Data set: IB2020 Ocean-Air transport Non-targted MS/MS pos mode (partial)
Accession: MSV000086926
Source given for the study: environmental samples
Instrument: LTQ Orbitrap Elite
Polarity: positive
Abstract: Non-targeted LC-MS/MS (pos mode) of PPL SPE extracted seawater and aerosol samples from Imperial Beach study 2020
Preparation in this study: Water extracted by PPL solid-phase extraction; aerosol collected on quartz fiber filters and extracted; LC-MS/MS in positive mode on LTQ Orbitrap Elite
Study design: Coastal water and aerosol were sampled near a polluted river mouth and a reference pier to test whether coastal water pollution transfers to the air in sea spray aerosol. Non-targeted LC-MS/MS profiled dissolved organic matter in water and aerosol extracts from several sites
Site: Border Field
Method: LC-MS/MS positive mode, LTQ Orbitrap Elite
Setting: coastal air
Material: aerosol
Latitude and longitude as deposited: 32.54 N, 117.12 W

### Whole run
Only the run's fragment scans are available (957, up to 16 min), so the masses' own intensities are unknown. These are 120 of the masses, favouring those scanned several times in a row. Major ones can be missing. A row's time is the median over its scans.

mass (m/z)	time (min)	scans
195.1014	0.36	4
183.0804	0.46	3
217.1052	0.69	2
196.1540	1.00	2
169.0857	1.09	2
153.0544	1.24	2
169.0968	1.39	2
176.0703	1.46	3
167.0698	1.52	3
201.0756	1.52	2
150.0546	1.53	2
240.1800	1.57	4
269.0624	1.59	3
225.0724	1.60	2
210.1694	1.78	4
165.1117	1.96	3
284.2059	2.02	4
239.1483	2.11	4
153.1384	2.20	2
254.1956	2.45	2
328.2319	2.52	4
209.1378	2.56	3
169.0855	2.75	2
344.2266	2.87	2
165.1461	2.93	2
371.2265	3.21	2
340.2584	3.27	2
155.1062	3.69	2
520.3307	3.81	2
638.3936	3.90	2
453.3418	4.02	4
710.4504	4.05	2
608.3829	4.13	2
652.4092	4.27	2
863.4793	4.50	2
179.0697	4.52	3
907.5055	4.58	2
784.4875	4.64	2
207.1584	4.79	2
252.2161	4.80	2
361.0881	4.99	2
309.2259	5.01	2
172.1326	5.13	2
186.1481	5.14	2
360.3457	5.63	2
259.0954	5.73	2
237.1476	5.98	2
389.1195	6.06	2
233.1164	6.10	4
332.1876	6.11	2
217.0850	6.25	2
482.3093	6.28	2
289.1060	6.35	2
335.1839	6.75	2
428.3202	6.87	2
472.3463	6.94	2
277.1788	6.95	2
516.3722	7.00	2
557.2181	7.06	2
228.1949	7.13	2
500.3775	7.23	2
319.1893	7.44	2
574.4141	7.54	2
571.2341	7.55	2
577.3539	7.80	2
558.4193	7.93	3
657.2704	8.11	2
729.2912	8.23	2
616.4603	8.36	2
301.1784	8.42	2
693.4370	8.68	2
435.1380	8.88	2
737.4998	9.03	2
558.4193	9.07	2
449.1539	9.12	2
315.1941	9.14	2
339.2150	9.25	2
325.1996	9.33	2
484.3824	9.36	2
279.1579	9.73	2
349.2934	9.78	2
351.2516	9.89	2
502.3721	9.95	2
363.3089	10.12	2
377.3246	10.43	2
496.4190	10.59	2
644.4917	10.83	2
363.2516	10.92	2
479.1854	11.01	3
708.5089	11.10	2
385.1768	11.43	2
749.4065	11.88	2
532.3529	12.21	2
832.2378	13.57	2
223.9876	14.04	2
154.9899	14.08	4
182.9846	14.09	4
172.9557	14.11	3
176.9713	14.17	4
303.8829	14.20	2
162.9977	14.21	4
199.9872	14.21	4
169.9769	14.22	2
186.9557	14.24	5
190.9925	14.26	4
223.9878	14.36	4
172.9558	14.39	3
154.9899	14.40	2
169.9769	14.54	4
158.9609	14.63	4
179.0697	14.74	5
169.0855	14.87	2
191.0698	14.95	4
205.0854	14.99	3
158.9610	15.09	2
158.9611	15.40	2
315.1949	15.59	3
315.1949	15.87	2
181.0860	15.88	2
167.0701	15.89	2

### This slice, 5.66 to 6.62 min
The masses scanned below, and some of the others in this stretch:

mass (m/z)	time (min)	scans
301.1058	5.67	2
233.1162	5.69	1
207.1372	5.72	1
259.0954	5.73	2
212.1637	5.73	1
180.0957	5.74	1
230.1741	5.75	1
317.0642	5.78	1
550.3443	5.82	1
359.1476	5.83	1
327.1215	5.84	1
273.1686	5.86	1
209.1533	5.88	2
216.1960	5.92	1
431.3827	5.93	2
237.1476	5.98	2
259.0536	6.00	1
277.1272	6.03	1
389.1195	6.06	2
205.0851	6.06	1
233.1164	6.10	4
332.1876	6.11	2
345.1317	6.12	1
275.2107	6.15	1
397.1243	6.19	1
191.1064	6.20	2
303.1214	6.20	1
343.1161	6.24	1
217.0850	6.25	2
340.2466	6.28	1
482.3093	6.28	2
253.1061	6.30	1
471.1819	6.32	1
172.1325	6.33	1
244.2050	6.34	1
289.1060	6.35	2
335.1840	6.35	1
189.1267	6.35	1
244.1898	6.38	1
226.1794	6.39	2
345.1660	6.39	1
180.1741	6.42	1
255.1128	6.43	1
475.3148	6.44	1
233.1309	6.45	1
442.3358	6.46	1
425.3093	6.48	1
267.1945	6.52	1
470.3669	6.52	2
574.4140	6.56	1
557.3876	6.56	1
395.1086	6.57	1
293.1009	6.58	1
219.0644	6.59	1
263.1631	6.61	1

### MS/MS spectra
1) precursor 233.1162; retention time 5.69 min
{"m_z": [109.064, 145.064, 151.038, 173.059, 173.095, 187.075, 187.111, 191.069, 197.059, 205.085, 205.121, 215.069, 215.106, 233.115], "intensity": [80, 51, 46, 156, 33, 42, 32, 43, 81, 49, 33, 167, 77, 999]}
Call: Composition C14H17O3+; not identified further. (p = 0.99).
Assigned peaks: 233.115 = C14H17O3+ precursor; 215.106 = C14H15O2+ loss of H2O; 205.121 = C13H17O2+ loss of CO; 205.085 = C12H13O3+ loss of C2H4; 191.069 = C11H11O3+ loss of C3H6; 187.111 = C13H15O+ loss of CH2O2; 187.075 = C12H11O2+ loss of C2H6O; 173.095 = C12H13O+ loss of C2H4O2; 173.059 = C11H9O2+ loss of C3H8O; 151.038 = C8H7O3+ loss of C6H10; 145.064 = C10H9O+ loss of C4H8O2; 109.064 = C7H9O+

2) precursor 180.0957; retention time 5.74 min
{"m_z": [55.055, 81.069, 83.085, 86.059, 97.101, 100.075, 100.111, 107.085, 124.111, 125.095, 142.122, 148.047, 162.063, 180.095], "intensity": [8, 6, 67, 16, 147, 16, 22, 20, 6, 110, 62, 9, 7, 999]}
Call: Likely formula C8H16ClNO ([M+H]+, ion C8H17ClNO+). The selected precursor is its M+2 isotope peak. (p = 0.72)

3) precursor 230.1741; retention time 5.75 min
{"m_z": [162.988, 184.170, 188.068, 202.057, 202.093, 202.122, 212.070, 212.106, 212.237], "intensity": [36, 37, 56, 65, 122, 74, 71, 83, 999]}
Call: Tentative composition C12H24NO3+. A better scan would help confirm this.

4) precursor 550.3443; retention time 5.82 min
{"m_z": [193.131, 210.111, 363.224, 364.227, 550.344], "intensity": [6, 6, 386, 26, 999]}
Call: Tentative composition C27H49N3NaO7+. (p = 0.67).
Assigned peaks: 550.344 = C27H49N3NaO7+ precursor; 363.224 = C18H32N2NaO4+

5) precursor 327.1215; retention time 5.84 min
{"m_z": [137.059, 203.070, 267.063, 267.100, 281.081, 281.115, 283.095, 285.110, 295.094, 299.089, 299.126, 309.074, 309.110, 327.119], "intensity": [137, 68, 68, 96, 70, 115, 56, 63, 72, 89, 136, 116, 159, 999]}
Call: Composition C19H19O5+; not identified further. (p = 1.00).
Assigned peaks: 327.119 = C19H19O5+ precursor; 299.126 = C18H19O4+ loss of CO; 299.089 = C17H15O5+ loss of C2H4; 283.095 = C17H15O4+ loss of C2H4O; 281.115 = C18H17O3+ loss of CH2O2; 267.100 = C17H15O3+ loss of C2H4O2; 267.063 = C16H11O4+ loss of C3H8O; 203.070 = C12H11O3+; 137.059 = C8H9O2+

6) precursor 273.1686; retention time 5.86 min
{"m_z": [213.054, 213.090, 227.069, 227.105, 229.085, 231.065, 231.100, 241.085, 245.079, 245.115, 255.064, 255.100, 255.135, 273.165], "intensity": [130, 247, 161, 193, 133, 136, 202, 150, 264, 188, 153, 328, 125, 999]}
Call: Tentative composition C14H25O5+. Another ion of the same compound would help confirm this.

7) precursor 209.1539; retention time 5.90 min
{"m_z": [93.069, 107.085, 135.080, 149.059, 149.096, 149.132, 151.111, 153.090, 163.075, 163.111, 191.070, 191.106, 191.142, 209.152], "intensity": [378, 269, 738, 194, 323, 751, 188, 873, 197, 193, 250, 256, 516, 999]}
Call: Losses from the precursor: H2O to 191.142, C2H6O to 163.111, C4H8 to 153.090, C2H4O2 to 149.132. By mass alone: 163.111 C11H15O+, 153.090 C9H13O2+, 151.111 C10H15O+, 149.132 C11H17+, 149.096 C10H13O+, 135.080 C9H11O+, 107.085 C8H11+, 93.069 C7H9+.

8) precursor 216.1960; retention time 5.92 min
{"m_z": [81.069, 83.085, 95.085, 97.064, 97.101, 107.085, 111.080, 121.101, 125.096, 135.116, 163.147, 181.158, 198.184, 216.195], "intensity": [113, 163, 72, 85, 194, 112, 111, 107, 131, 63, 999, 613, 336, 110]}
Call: Losses from the precursor: H2O to 198.184, H2O + NH3 to 181.158. By mass alone: 97.101 C7H13+, 83.085 C6H11+.

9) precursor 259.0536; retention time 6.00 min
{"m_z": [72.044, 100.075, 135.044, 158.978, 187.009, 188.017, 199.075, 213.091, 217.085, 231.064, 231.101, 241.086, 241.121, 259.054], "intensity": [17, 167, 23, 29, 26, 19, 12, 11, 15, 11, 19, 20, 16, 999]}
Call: By mass alone: 100.075 C5H10NO+, 72.044 C3H6NO+.

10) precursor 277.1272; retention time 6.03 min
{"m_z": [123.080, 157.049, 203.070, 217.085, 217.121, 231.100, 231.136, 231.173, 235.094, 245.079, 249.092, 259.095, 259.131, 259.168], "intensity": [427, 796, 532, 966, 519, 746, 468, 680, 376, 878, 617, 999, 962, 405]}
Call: Tentative composition C12H21O7+. A better scan would help confirm this.

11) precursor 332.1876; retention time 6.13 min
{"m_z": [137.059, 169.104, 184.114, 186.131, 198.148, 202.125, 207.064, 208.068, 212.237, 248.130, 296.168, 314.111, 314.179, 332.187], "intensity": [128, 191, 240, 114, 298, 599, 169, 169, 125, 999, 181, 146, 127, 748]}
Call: Likely formula C16H29NO4S ([M+H]+, ion C16H30NO4S+). (p = 0.87).
Assigned peaks: 332.187 = C16H30NO4S+ precursor; 248.130 = C11H22NO3S+ loss of C5H8O; 212.237 = C14H30N+; 202.125 = C10H20NOS+; 198.148 = C11H20NO2+; 184.114 = C10H18NS+; 169.104 = C10H17S+; 137.059 = C8H9O2+

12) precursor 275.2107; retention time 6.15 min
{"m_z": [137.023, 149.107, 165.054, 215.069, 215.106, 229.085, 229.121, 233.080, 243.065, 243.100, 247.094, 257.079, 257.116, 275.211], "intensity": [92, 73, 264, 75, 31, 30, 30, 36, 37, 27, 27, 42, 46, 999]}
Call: Tentative composition C17H27N2O+. A better scan would help confirm this.

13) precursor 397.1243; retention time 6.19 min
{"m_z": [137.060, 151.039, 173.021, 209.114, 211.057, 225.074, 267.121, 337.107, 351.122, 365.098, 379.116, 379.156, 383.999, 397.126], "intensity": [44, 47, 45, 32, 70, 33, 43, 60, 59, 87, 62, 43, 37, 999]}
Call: Likely formula C20H22O7 ([M+Na]+, ion C20H22NaO7+).

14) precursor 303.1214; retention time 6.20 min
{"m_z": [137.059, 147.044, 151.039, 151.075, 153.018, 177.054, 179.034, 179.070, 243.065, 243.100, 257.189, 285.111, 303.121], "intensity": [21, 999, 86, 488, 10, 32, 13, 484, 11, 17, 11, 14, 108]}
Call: [M+H]+ of C17H18O5; a weak lead is 1,2-bis(4-hydroxy-3-methoxyphenyl)propan-1-one, COc1cc(C(=O)C(C)c2ccc(O)c(OC)c2)ccc1O or something close to it. (p = 0.50).
Assigned peaks: 303.121 = C17H19O5+ precursor; 179.070 = C10H11O3+; 151.075 = C9H11O2+; 151.039 = C8H7O3+; 147.044 = C9H7O2+
Chance of each structure for C17H18O5 [M+H]+: 1,2-bis(4-hydroxy-3-methoxyphenyl)propan-1-one, COc1cc(C(=O)C(C)c2ccc(O)c(OC)c2)ccc1O, p=0.35; 2-methoxy-5-[1-(6-methoxy-1,3-benzodioxol-5-yl)ethyl]phenol, COc1ccc(C(C)c2cc3c(cc2OC)OCO3)cc1O, p=0.05; something else, p=0.60

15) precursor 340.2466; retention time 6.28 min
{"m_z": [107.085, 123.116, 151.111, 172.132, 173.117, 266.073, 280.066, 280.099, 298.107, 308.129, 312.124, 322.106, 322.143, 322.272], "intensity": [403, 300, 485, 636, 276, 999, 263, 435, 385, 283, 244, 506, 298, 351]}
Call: Tentative composition C19H34NO4+.

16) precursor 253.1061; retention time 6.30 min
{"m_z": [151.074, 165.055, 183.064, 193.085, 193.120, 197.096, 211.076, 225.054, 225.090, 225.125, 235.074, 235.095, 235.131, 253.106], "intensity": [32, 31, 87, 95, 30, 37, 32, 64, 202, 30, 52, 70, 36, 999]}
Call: Tentative composition C13H17O5+.

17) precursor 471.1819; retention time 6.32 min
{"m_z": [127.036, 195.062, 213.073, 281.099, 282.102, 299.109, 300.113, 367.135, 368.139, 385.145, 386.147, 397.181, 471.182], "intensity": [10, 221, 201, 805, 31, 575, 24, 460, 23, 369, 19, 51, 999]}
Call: [M+Na]+ of C20H32O11, probably CC(O)CC(=O)OC(C)CC(=O)OC(C)CC(=O)OC(C)CC(=O)OC(C)CC(=O)O. (p = 0.78).
Assigned peaks: 471.182 = C20H32NaO11+ precursor; 397.181 = C18H30NaO8+ loss of C2H2O3; 385.145 = C16H26NaO9+ loss of C4H6O2; 367.135 = C16H24NaO8+; 299.109 = C12H20NaO7+; 281.099 = C12H18NaO6+; 213.073 = C8H14NaO5+; 195.062 = C8H12NaO4+
Chance of each structure for C20H32O11 [M+Na]+: CC(O)CC(=O)OC(C)CC(=O)OC(C)CC(=O)OC(C)CC(=O)OC(C)CC(=O)O, p=0.78; something else, p=0.22

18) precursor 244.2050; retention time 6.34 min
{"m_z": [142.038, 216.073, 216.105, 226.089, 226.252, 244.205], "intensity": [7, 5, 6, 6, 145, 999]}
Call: Tentative composition C17H26N+.

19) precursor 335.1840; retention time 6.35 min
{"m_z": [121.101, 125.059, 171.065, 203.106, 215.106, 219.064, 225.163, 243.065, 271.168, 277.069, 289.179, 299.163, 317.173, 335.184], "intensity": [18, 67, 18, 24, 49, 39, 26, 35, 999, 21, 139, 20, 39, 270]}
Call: Tentative composition C19H27O5+. (p = 0.74).
Assigned peaks: 335.184 = C19H27O5+ precursor; 289.179 = C18H25O3+ loss of CH2O2; 271.168 = C18H23O2+ loss of CH2O2 + H2O; 215.106 = C14H15O2+; 125.059 = C7H9O2+

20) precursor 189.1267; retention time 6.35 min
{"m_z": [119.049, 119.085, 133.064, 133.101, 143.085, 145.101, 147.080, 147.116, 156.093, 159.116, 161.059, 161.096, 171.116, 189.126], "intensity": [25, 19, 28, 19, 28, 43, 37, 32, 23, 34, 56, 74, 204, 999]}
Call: Composition C13H17O+; not identified further. (p = 1.00).
Assigned peaks: 189.126 = C13H17O+ precursor; 171.116 = C13H15+ loss of H2O; 161.096 = C11H13O+ loss of C2H4; 159.116 = C12H15+ loss of CH2O; 156.093 = C12H12+•; 147.116 = C11H15+ loss of C2H2O; 147.080 = C10H11O+ loss of C3H6; 145.101 = C11H13+ loss of C2H4O; 143.085 = C11H11+ loss of C2H6O; 133.101 = C10H13+ loss of C3H4O; 133.064 = C9H9O+ loss of C4H8; 119.085 = C9H11+ loss of C4H6O; 119.049 = C8H7O+ loss of C5H10

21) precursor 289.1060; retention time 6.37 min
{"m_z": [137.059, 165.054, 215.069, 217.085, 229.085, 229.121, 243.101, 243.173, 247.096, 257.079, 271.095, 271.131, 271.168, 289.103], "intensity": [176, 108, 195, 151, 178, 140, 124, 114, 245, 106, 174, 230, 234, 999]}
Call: Losses from the precursor: H2O to 271.095, C2H2O to 247.096, CH2O2 to 243.101, C2H4O2 to 229.085. By mass alone: 137.059 C8H9O2+.

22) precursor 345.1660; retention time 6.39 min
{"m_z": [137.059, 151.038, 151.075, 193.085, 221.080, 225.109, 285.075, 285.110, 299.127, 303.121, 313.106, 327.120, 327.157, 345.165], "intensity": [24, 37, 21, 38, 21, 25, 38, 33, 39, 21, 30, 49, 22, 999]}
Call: Tentative composition C18H26NaO5+.

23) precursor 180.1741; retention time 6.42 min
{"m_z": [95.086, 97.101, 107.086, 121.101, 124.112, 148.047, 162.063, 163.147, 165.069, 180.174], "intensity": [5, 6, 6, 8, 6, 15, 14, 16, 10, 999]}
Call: Composition C12H22N+; not identified further. May be an in-source fragment. (p = 1.00).
Assigned peaks: 180.174 = C12H22N+ precursor; 163.147 = C12H19+ loss of NH3; 124.112 = C8H14N+ loss of C4H8; 121.101 = C9H13+ loss of C3H9N; 107.086 = C8H11+ loss of C4H11N; 97.101 = C7H13+ loss of C5H9N; 95.086 = C7H11+ loss of C5H11N

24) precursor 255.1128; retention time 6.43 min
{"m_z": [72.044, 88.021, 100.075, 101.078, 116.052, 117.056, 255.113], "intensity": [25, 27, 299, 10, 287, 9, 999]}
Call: [M+Na]+ of C10H20N2O2S; best candidate, uncertain: diethylcarbamothioyl N,N-diethylcarbamate, CCN(CC)C(=O)OC(=S)N(CC)CC. (p = 0.57).
Assigned peaks: 255.113 = C10H20N2NaO2S+ precursor; 116.052 = C5H10NS+; 100.075 = C5H10NO+; 88.021 = C3H6NS+; 72.044 = C3H6NO+

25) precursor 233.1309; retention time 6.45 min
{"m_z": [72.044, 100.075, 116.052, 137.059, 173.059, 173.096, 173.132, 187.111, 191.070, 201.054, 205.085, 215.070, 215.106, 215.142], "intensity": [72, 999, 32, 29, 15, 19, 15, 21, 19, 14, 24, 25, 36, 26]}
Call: Elutes with scan 24, and together they fit one molecule, C10H20N2O2S, as [M+Na]+ there and [M+H]+ here. Going by this scan only: Formula candidates: C10H21N2O2S+ 0.27. By mass alone: 100.075 C5H10NO+, 72.044 C3H6NO+.

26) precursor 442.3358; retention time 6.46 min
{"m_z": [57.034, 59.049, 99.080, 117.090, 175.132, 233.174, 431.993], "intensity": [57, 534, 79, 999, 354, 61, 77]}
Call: [M+NH4]+ of C21H44O8, probably PPG (7), CC(O)COC(C)COC(C)COC(C)COC(C)COC(C)COC(C)CO. (p = 0.85). Class: Organooxygen compounds.
Assigned peaks: 233.174 = C12H25O4+; 175.132 = C9H19O3+; 117.090 = C6H13O2+; 99.080 = C6H11O+; 59.049 = C3H7O+; 57.034 = C3H5O+
Chance of each structure for C21H44O8 [M+NH4]+: PPG (7), CC(O)COC(C)COC(C)COC(C)COC(C)COC(C)COC(C)CO, p=0.85; CC(O)COCC(C)OCC(C)OCC(C)OCC(C)OCC(C)OCC(C)O, p=0.03; something else, p=0.12

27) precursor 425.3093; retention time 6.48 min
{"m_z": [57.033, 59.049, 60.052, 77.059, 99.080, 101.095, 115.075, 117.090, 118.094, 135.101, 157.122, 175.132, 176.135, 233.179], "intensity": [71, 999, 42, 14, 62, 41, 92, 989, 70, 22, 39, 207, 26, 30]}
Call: Comes out with scan 26, and together they fit one molecule, C21H44O8, as [M+NH4]+ there and [M+H]+ here. Putatively PPG (7) (C21H44O8, [M+H]+): CC(COC(C)CO)OCC(C)OCC(C)OCC(C)OCC(C)OCC(C)O. Compound class: Organic oxygen compounds > Organooxygen compounds.
Assigned peaks: 175.132 = C9H19O3+; 157.122 = C9H17O2+; 117.090 = C6H13O2+; 101.095 = C6H13O+; 99.080 = C6H11O+; 59.049 = C3H7O+; 57.033 = C3H5O+

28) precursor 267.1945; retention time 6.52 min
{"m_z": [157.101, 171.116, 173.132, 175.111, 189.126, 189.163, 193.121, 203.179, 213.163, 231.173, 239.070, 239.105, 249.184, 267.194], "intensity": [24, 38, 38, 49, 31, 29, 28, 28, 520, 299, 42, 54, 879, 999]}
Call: Composition C16H27O3+; not identified further. (p = 1.00).
Assigned peaks: 267.194 = C16H27O3+ precursor; 249.184 = C16H25O2+ loss of H2O; 231.173 = C16H23O+ loss of 2 H2O; 213.163 = C16H21+ loss of 3 H2O; 173.132 = C13H17+; 171.116 = C13H15+

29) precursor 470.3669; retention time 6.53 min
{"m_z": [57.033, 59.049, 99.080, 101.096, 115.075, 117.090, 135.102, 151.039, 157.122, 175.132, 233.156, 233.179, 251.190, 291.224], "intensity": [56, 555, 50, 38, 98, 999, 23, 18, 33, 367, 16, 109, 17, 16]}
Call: Likely formula C23H48O8 ([M+NH4]+, ion C23H52NO8+). (p = 0.97). Class: Organooxygen compounds.
Assigned peaks: 175.132 = C9H19O3+; 117.090 = C6H13O2+; 115.075 = C6H11O2+; 99.080 = C6H11O+; 59.049 = C3H7O+; 57.033 = C3H5O+
Chance of each structure for C23H48O8 [M+NH4]+: CCOCC(C)OCC(C)OCC(C)OCC(C)OCC(C)OCC(C)OCC(C)O, p=0.19; CCOC(C)COC(C)COC(C)COC(C)COC(C)COC(C)COC(C)CO, p=0.18; something else, p=0.63

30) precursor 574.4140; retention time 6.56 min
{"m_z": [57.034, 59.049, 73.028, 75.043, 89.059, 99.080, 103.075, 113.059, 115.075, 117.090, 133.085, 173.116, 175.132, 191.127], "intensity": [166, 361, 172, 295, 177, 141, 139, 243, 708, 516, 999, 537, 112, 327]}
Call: Likely formula C27H56O11 ([M+NH4]+, ion C27H60NO11+). (p = 0.96).
Assigned peaks: 191.127 = C9H19O4+; 175.132 = C9H19O3+; 173.116 = C9H17O3+; 133.085 = C6H13O3+; 117.090 = C6H13O2+; 115.075 = C6H11O2+; 113.059 = C6H9O2+; 103.075 = C5H11O2+; 99.080 = C6H11O+; 89.059 = C4H9O2+; 75.043 = C3H7O2+; 73.028 = C3H5O2+; 59.049 = C3H7O+; 57.034 = C3H5O+

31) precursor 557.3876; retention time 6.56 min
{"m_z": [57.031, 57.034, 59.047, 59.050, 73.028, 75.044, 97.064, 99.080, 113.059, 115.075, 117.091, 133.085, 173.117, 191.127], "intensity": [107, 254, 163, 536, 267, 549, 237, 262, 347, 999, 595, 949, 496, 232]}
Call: Elutes with scan 30, and the two masses fit one molecule, C27H56O11, as [M+NH4]+ there and [M+H]+ here. That would make the ion C27H57O11+.
Assigned peaks: 191.127 = C9H19O4+; 173.117 = C9H17O3+; 133.085 = C6H13O3+; 117.091 = C6H13O2+; 115.075 = C6H11O2+; 113.059 = C6H9O2+; 99.080 = C6H11O+; 97.064 = C6H9O+; 75.044 = C3H7O2+; 73.028 = C3H5O2+; 59.050 = C3H7O+; 57.034 = C3H5O+

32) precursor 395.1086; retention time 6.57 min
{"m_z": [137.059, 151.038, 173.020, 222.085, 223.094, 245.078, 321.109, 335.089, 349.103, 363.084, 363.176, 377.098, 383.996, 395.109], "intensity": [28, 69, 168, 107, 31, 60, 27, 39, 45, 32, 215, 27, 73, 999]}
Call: Tentative composition C20H20NaO7+. (p = 0.72).
Assigned peaks: 395.109 = C20H20NaO7+ precursor; 377.098 = C20H18NaO6+ loss of H2O; 349.103 = C19H18NaO5+ loss of CH2O2; 335.089 = C20H15O5+; 321.109 = C18H18NaO4+ loss of C2H2O3; 245.078 = C12H14NaO4+; 173.020 = C8H6NaO3+; 151.038 = C8H7O3+; 137.059 = C8H9O2+

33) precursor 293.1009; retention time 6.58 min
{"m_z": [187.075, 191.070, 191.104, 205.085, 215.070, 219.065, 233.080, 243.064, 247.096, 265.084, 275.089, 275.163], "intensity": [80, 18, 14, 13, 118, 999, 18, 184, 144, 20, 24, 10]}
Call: Likely formula C15H16O6 ([M+H]+, ion C15H17O6+). (p = 0.95).
Assigned peaks: 247.096 = C14H15O4+ loss of CH2O2; 243.064 = C14H11O4+; 219.065 = C12H11O4+ loss of C3H6O2; 215.070 = C13H11O3+ loss of C2H6O3; 187.075 = C12H11O2+
Chance of each structure for C15H16O6 [M+H]+: COC(=O)CCCC1=CC2=CC(=O)C(C)(O)C(=O)C2=CO1, p=0.13; COc1cc2oc(C)cc(=O)c2c(O)c1CC(C)C(=O)O, p=0.03; something else, p=0.84

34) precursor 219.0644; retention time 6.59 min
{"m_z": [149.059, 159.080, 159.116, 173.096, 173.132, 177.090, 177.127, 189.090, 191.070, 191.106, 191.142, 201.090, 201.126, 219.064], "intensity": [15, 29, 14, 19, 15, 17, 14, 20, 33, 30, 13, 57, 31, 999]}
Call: Tentative composition C12H11O4+.

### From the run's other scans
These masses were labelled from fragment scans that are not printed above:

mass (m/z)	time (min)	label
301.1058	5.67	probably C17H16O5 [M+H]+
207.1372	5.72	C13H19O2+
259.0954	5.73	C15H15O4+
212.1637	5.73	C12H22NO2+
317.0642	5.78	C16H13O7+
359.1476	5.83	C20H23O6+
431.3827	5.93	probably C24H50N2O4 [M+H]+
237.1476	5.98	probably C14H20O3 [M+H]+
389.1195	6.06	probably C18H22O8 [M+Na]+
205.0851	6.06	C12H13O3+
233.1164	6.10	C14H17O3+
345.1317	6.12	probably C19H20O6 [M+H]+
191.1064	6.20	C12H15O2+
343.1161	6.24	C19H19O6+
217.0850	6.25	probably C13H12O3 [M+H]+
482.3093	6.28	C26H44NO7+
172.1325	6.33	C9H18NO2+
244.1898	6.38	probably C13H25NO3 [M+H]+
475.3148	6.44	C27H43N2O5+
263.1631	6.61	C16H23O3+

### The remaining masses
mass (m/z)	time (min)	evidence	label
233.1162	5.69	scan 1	C14H17O3+
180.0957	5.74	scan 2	perhaps an isotope peak of C8H17ClNO+
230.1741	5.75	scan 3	tentatively C12H24NO3+
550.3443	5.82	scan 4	tentatively C27H49N3NaO7+
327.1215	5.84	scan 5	C19H19O5+
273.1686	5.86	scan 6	tentatively C14H25O5+
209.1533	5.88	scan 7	unassigned
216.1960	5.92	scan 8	unassigned
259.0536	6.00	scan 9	unassigned
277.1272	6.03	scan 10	tentatively C12H21O7+
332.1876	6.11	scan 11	probably C16H29NO4S [M+H]+
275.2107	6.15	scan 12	tentatively C17H27N2O+
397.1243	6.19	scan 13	probably C20H22O7 [M+Na]+
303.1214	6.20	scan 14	tentatively 1,2-bis(4-hydroxy-3-methoxyphenyl)propan-1-one or an isomer, C17H18O5 [M+H]+
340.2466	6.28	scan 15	tentatively C19H34NO4+
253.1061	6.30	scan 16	tentatively C13H17O5+
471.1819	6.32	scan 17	likely CC(O)CC(=O)OC(C)CC(=O)OC(C)CC(=O)OC(C)CC(=O)OC(C)CC(=O)O, C20H32O11 [M+Na]+
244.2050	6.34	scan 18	tentatively C17H26N+
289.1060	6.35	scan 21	unassigned
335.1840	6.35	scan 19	tentatively C19H27O5+
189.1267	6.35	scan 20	C13H17O+
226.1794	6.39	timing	probably [M+H-H2O]+ of the molecule that gives 244.1898 (C13H25NO3)
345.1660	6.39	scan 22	tentatively C18H26NaO5+
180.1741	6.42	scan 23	C12H22N+
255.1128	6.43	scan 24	tentatively diethylcarbamothioyl N,N-diethylcarbamate, C10H20N2O2S [M+Na]+
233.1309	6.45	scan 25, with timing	probably [M+H]+ of the molecule that gives 255.1128 (tentatively diethylcarbamothioyl N,N-diethylcarbamate)
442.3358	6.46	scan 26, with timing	probably [M+NH4]+ of the molecule that gives 425.3093 (putatively PPG (7)), usually a lab contaminant
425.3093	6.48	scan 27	putatively PPG (7), C21H44O8 [M+H]+, usually a lab contaminant
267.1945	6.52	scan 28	C16H27O3+
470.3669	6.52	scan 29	probably C23H48O8 [M+NH4]+
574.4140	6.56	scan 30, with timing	probably [M+NH4]+ of the molecule that gives 557.3876 (C27H56O11)
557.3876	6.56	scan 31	probably C27H56O11 [M+H]+
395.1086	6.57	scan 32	tentatively C20H20NaO7+
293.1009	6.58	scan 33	probably C15H16O6 [M+H]+
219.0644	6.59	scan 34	tentatively C12H11O4+

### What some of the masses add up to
- At 6.38 min, 2 masses probably come from one molecule, C13H25NO3: 244.1898 [M+H]+ and 226.1794 [M+H-H2O]+.
- At 6.43 min, 2 masses probably come from one molecule, tentatively diethylcarbamothioyl N,N-diethylcarbamate (C10H20N2O2S): 255.1128 [M+Na]+ and 233.1309 [M+H]+.
- At 6.48 min, 2 masses probably come from one molecule, putatively PPG (7) (C21H44O8), usually a lab contaminant: 425.3093 [M+H]+ and 442.3358 [M+NH4]+.
- At 6.56 min, 2 masses probably come from one molecule, C27H56O11: 557.3876 [M+H]+ and 574.4140 [M+NH4]+.